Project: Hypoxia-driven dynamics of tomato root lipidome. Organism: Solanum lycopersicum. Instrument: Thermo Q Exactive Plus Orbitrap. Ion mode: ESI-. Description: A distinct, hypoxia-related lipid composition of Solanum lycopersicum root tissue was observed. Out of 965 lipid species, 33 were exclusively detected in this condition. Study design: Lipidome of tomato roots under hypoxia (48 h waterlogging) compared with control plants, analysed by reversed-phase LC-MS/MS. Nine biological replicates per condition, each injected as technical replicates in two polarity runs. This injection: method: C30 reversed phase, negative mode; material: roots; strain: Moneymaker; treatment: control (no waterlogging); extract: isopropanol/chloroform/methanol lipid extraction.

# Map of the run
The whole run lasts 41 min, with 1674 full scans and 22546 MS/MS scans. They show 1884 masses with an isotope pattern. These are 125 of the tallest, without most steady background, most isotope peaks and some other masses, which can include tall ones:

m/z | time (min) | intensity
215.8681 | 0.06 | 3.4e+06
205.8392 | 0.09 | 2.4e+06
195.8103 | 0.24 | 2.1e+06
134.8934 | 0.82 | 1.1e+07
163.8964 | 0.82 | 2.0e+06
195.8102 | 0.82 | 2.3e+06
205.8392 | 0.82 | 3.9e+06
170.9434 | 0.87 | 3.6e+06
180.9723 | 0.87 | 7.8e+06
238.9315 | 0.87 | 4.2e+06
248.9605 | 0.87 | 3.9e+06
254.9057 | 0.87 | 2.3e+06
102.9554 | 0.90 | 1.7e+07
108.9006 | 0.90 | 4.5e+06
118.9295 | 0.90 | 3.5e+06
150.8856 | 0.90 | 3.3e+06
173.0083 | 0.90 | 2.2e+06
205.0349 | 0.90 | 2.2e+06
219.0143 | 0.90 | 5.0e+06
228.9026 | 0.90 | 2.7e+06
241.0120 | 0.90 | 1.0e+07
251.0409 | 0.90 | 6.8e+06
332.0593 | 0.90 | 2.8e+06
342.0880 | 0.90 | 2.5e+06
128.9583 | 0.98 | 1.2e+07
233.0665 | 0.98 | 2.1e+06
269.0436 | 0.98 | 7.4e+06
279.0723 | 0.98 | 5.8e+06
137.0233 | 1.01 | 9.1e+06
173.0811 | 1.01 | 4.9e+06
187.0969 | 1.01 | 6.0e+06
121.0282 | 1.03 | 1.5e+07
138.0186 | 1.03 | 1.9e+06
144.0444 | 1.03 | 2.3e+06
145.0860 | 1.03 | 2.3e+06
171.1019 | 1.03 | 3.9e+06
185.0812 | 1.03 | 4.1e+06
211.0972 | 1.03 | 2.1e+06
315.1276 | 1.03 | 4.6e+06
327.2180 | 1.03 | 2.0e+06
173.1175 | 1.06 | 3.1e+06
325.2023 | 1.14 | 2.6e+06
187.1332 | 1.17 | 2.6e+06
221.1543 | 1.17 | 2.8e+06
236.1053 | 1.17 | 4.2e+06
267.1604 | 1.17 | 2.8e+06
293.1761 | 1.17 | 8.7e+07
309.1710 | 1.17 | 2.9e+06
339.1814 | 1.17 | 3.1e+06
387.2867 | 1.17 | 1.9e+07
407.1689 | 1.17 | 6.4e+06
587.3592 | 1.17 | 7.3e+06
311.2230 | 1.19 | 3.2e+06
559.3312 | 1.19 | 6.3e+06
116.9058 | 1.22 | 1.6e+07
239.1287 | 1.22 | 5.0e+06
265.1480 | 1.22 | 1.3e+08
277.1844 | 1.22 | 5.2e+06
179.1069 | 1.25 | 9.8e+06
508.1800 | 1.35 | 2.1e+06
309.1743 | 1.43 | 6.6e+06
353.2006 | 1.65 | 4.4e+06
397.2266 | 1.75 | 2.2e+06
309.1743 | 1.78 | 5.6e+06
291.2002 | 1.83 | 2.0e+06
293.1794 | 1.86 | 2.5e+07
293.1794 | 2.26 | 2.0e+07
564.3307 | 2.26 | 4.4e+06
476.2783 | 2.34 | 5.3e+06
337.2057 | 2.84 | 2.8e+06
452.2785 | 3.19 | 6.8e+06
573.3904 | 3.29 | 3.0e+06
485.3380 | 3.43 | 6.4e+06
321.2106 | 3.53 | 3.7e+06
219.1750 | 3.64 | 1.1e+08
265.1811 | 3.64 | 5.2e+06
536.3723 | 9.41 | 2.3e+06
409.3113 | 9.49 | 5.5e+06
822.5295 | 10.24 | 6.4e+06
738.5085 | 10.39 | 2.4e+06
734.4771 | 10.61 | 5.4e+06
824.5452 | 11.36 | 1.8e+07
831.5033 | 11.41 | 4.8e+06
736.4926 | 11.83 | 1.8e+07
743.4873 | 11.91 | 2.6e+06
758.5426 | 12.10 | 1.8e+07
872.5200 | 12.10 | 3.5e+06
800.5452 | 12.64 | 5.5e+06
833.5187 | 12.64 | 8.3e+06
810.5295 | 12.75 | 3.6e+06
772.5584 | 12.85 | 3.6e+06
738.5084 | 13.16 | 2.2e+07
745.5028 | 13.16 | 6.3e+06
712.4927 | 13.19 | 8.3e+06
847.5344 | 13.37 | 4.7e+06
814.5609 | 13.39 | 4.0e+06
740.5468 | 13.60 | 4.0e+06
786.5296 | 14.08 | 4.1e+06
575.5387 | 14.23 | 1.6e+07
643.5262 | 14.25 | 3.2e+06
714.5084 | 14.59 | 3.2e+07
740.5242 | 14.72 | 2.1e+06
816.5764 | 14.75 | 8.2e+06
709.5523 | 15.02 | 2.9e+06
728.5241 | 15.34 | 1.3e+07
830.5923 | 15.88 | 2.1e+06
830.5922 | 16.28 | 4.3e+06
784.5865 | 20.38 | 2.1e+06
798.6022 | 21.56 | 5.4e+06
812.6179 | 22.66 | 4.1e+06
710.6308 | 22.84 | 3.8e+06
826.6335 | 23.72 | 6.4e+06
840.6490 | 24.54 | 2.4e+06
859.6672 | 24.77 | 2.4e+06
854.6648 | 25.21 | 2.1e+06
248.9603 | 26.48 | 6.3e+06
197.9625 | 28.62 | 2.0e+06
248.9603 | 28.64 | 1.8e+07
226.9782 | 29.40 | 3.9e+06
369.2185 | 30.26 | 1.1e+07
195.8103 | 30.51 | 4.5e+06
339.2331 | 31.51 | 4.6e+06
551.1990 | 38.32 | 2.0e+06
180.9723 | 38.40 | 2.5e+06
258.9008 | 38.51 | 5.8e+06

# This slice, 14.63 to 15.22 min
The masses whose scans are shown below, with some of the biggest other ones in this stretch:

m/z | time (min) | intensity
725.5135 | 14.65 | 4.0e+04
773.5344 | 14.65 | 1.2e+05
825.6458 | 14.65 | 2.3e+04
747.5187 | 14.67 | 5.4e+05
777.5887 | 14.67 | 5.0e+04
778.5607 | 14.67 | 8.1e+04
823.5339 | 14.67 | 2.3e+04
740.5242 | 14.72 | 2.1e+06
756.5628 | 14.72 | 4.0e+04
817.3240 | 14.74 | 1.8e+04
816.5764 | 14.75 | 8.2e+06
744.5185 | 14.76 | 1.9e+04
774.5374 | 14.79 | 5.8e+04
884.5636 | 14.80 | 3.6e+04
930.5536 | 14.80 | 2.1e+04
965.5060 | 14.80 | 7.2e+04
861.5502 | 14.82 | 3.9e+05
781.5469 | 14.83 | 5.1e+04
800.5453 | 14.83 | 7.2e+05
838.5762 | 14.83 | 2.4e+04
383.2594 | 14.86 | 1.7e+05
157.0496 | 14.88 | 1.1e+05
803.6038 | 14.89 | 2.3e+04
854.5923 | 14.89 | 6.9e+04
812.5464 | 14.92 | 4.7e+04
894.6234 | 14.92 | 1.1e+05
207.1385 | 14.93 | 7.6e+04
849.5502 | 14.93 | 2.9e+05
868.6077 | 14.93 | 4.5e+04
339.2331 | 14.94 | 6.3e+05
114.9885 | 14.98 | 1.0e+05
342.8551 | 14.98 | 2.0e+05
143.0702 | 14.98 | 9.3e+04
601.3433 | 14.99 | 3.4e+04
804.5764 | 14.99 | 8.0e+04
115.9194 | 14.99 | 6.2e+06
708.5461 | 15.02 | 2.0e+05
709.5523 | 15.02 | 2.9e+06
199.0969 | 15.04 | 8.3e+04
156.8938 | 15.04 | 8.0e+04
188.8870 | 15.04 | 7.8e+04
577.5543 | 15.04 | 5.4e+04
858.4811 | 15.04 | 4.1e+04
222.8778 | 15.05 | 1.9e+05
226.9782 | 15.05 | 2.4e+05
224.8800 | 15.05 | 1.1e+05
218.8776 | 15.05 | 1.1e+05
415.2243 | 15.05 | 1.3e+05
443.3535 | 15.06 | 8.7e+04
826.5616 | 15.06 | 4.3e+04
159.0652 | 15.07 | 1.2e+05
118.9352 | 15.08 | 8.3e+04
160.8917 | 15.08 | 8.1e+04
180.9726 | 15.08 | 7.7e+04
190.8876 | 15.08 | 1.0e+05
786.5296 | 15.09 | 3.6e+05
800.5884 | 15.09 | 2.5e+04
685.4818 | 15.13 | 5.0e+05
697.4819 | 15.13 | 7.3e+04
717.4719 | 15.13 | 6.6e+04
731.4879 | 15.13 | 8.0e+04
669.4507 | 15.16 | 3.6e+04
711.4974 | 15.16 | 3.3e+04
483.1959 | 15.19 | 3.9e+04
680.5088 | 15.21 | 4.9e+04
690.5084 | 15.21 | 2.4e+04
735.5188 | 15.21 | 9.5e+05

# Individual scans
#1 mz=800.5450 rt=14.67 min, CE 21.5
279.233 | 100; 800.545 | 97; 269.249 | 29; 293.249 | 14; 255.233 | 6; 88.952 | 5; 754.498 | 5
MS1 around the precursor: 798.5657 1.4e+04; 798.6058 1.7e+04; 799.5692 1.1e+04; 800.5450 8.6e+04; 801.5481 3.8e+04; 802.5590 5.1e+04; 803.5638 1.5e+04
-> Likely the lipid PS 37:2 (C43H80NO10P, [M-H]-). Confidence 0.80.
Peak assignments: m/z 255.233 C16H31O2- | m/z 269.249 C17H33O2- | m/z 279.233 C18H31O2- | m/z 293.249 C19H33O2- | m/z 800.545 precursor

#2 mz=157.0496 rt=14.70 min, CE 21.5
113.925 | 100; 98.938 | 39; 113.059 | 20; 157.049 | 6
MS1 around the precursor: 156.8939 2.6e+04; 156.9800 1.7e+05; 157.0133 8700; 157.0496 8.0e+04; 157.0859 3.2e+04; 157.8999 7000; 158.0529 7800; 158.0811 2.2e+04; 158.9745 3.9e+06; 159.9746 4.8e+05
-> Likely inorganic or metal-containing ion. Confidence 0.80. The spectrum may be mixed.

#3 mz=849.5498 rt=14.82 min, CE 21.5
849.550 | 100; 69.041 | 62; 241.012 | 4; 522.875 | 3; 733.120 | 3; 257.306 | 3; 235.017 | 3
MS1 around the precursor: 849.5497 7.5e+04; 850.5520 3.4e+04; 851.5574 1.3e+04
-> Ion formula probably C44H82O13P-. A better scan would help confirm this.

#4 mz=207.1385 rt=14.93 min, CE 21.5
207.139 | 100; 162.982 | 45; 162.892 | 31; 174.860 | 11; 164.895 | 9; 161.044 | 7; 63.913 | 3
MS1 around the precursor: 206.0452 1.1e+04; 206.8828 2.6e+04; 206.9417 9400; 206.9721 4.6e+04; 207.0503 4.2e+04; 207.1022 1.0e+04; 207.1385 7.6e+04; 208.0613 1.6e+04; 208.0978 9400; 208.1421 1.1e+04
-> Likely inorganic or metal-containing ion. Confidence 0.80. The spectrum may be mixed.

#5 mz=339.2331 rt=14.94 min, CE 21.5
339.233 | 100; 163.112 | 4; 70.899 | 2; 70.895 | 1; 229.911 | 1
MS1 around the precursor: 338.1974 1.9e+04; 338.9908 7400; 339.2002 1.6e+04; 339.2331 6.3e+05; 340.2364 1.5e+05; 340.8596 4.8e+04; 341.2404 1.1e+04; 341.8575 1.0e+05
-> Ion formula C23H31O2-; adduct and structure open.

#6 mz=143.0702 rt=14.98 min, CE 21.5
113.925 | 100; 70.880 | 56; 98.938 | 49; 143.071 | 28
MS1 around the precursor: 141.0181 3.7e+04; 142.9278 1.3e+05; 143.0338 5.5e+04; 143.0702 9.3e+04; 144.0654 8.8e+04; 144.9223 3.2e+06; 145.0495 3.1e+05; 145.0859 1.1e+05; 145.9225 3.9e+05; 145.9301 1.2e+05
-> Likely inorganic or metal-containing ion. A better scan would help confirm this. Confidence 0.78. The spectrum may be mixed.

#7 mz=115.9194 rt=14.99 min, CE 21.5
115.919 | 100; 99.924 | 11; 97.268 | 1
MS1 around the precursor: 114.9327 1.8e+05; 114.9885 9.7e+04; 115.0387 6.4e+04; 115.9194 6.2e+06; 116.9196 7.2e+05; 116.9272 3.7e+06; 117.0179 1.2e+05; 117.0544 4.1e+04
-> Likely inorganic or metal-containing ion. A better scan would help confirm this. Confidence 0.78.

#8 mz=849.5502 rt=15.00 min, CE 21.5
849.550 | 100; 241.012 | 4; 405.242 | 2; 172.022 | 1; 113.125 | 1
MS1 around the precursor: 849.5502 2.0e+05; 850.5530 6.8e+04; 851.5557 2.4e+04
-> C44H82O13P-; most likely C44H83O13P as [M-H]-. No structure assigned. Confidence 0.81.
Peak assignments: m/z 241.012 C6H10O8P- | m/z 405.242 C20H38O6P- | m/z 849.550 precursor

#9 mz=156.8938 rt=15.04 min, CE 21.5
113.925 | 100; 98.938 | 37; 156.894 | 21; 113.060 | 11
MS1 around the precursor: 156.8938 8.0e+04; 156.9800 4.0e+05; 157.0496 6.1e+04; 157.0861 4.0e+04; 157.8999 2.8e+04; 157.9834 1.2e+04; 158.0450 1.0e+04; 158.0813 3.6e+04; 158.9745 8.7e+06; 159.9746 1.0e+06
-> Likely inorganic or metal-containing ion. Confidence 0.80. The spectrum may be mixed.

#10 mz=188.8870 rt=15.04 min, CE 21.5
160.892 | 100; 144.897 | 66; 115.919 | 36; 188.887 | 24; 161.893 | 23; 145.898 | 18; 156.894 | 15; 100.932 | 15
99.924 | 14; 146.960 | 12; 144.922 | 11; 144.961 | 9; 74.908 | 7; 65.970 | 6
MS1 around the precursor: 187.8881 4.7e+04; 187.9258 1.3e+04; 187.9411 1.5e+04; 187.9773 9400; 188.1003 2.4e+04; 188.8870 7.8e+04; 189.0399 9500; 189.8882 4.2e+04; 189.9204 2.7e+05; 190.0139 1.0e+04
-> Likely inorganic or metal-containing ion. Confidence 0.80.

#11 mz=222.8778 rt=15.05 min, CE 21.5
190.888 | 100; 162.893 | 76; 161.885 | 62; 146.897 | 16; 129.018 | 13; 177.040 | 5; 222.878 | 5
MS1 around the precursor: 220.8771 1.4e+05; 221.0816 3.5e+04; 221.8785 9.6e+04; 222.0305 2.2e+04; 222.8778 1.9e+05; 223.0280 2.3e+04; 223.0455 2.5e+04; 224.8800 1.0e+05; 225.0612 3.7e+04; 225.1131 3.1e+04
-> Likely inorganic or metal-containing ion. Confidence 0.80.

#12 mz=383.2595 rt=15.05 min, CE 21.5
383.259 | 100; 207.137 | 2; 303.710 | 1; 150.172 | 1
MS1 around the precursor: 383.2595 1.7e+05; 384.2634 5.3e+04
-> Ion formula probably C25H35O3-. A better scan would help confirm this.

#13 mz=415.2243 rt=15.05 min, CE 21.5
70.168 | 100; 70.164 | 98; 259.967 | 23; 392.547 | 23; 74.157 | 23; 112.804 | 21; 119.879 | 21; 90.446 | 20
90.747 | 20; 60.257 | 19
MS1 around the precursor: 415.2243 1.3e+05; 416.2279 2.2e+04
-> Ion formula probably C23H31N2O5-. A better scan would help confirm this. Some main peaks are unassigned, so the spectrum may be mixed.

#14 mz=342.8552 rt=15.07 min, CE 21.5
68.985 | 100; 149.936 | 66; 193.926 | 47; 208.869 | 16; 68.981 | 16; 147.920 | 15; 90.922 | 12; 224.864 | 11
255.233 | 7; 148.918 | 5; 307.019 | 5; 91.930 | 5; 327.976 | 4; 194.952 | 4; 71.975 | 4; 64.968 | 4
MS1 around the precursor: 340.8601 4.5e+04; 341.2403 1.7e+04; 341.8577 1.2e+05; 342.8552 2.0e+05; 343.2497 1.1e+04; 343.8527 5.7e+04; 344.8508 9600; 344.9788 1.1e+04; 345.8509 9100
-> Likely inorganic or metal-containing ion. Confidence 0.80.

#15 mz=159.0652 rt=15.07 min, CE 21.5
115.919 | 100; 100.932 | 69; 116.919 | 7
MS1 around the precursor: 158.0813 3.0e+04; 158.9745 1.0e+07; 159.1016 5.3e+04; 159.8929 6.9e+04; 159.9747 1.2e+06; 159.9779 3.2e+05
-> Likely inorganic or metal-containing ion. Confidence 0.80. The spectrum may be mixed.

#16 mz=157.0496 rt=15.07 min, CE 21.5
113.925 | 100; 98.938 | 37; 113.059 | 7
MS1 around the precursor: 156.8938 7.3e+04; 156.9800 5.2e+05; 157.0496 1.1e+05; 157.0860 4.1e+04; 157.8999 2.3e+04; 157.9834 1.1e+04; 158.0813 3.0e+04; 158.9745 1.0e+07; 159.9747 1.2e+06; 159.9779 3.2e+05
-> Likely inorganic or metal-containing ion. Confidence 0.80. The spectrum may be mixed.

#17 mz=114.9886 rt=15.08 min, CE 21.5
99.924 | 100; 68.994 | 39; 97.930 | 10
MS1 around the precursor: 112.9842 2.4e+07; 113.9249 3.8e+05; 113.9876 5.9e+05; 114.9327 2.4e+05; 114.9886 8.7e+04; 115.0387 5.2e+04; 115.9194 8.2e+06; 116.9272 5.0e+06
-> Likely inorganic or metal-containing ion. A better scan would help confirm this. Confidence 0.78. The spectrum may be mixed.

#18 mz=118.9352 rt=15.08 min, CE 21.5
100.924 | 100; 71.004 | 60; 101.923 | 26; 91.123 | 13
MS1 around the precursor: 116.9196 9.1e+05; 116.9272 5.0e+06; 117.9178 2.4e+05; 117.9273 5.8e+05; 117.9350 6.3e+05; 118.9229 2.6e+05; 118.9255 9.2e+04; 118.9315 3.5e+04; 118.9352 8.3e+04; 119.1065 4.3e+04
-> Likely inorganic or metal-containing ion. A better scan would help confirm this. Confidence 0.78. The spectrum may be mixed.

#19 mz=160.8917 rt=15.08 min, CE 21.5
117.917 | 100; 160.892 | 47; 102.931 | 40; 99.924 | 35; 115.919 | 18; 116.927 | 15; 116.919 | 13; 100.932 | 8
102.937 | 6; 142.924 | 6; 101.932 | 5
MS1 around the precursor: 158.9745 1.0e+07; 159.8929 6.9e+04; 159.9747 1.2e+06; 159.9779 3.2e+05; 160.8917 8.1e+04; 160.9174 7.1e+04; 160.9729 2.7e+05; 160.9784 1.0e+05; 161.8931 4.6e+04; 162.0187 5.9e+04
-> Likely inorganic or metal-containing ion. Confidence 0.80. The spectrum may be mixed.

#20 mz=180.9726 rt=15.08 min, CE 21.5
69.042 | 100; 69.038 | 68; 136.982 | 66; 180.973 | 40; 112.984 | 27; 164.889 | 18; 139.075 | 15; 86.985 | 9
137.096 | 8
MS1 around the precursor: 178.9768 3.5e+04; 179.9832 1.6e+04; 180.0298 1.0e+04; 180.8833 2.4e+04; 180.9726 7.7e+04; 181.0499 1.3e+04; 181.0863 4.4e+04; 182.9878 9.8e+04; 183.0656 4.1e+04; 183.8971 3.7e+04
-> Likely inorganic or metal-containing ion. A better scan would help confirm this. Confidence 0.78. The spectrum may be mixed.

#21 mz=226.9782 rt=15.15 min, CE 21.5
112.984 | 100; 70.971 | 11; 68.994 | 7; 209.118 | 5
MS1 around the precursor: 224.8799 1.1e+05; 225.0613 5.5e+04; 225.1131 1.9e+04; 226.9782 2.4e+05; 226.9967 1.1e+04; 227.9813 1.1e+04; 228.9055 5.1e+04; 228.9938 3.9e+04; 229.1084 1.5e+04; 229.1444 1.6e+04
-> Likely inorganic or metal-containing ion. A better scan would help confirm this. Confidence 0.78.

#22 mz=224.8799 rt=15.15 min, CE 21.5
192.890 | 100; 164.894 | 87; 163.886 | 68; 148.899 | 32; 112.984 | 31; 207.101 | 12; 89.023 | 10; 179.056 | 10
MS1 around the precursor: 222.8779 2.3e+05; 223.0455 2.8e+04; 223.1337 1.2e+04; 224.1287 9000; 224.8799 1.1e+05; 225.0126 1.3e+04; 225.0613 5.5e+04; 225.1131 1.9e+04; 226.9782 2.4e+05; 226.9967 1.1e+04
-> Likely inorganic or metal-containing ion. Confidence 0.80.

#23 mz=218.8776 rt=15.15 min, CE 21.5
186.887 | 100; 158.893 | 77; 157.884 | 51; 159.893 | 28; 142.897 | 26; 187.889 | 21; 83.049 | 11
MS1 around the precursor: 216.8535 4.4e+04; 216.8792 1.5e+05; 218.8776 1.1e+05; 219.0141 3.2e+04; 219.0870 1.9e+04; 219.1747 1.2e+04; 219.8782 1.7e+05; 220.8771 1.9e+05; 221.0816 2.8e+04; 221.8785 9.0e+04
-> Likely inorganic or metal-containing ion. Confidence 0.80.

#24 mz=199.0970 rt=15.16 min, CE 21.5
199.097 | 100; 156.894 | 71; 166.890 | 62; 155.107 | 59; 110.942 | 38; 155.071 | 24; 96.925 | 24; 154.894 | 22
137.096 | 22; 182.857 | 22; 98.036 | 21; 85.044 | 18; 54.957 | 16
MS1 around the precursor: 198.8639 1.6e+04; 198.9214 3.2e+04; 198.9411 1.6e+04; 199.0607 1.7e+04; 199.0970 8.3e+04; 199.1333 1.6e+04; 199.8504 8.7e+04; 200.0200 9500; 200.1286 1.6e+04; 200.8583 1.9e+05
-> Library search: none. No formula scored well. Losses from the precursor: CO2 to 155.107. The spectrum may be mixed.

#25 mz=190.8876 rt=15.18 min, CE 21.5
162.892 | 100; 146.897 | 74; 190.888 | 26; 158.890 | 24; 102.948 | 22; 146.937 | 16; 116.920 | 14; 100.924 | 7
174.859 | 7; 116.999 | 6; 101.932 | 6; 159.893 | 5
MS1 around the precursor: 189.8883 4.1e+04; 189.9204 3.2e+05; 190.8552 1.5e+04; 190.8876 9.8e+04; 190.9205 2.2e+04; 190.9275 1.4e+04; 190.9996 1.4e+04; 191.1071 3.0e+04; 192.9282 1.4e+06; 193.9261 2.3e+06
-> Likely inorganic or metal-containing ion. Confidence 0.80.

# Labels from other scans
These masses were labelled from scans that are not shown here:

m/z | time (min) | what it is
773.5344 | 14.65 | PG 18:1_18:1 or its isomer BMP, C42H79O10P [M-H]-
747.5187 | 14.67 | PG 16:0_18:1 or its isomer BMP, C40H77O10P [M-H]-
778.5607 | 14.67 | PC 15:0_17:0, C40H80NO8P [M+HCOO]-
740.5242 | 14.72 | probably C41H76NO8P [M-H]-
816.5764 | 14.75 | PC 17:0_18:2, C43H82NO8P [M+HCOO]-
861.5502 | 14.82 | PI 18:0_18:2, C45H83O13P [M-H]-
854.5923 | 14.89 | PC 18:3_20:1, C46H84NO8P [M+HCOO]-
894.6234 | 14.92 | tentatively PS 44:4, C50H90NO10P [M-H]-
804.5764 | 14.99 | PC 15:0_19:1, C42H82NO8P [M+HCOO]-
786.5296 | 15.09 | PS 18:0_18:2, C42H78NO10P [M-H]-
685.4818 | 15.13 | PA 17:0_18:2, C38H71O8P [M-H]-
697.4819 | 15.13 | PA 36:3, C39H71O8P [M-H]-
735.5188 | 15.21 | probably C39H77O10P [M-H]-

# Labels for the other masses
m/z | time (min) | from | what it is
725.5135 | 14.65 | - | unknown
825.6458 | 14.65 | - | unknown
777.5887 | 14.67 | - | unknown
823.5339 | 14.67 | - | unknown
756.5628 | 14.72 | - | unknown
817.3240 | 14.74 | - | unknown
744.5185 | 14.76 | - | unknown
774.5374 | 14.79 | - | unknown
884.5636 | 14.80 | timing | probably [M+HCOO+HCOONa]- of the molecule that gives 816.5764 (PC 17:0_18:2)
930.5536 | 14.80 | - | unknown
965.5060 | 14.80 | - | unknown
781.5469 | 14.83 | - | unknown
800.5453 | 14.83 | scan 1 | likely PS 37:2, C43H80NO10P [M-H]-
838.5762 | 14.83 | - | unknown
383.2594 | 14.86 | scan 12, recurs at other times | tentatively C25H35O3- (perhaps background, or a peak's tail)
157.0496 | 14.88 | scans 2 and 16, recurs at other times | probably an inorganic or metal-containing ion (perhaps background, or a peak's tail)
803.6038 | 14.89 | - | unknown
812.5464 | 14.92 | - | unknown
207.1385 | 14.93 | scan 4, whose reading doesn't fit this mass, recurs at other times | unknown (perhaps background, or a peak's tail)
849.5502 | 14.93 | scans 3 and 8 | probably C44H83O13P [M-H]-
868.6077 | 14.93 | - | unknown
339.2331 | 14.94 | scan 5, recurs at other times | probably C23H31O2- (perhaps background, or a peak's tail)
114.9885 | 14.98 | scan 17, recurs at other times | probably an inorganic or metal-containing ion (perhaps background, or a peak's tail)
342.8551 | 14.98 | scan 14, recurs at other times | probably an inorganic or metal-containing ion (perhaps background, or a peak's tail)
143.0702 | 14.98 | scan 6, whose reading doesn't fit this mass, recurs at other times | unknown (perhaps background, or a peak's tail)
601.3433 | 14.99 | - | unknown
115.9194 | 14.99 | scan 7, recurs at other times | probably an inorganic or metal-containing ion (perhaps background, or a peak's tail)
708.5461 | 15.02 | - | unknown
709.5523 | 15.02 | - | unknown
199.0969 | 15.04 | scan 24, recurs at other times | unknown (perhaps background, or a peak's tail)
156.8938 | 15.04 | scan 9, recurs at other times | probably an inorganic or metal-containing ion (perhaps background, or a peak's tail)
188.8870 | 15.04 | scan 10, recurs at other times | probably an inorganic or metal-containing ion (perhaps background, or a peak's tail)
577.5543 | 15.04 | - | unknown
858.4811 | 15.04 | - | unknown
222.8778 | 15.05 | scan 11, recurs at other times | probably an inorganic or metal-containing ion (perhaps background, or a peak's tail)
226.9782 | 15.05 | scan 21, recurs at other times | probably an inorganic or metal-containing ion (perhaps background, or a peak's tail)
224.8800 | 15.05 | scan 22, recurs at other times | probably an inorganic or metal-containing ion (perhaps background, or a peak's tail)
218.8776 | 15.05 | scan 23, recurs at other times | probably an inorganic or metal-containing ion (perhaps background, or a peak's tail)
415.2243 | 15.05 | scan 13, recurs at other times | tentatively C23H31N2O5- (the spectrum may be mixed) (perhaps background, or a peak's tail)
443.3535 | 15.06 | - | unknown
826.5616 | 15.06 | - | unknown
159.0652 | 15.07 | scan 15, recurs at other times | probably an inorganic or metal-containing ion (perhaps background, or a peak's tail)
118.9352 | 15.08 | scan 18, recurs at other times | probably an inorganic or metal-containing ion (perhaps background, or a peak's tail)
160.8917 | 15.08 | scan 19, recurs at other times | probably an inorganic or metal-containing ion (perhaps background, or a peak's tail)
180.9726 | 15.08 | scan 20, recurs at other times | probably an inorganic or metal-containing ion (perhaps background, or a peak's tail)
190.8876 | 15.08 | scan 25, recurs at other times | probably an inorganic or metal-containing ion (perhaps background, or a peak's tail)
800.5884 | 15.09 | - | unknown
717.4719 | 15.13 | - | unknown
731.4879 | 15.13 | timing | probably [M+HCOO]- of the molecule that gives 685.4818 (PA 17:0_18:2)
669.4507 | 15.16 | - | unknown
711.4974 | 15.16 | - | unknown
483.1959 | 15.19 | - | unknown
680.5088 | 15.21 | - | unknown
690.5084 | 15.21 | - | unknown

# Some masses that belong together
- At 14.75 min, 2 masses probably come from one molecule, PC 17:0_18:2 (C43H82NO8P): 816.5764 [M+HCOO]- and 884.5636 [M+HCOO+HCOONa]-.
- At 15.13 min, 2 masses probably come from one molecule, PA 17:0_18:2 (C38H71O8P): 685.4818 [M-H]- and 731.4879 [M+HCOO]-.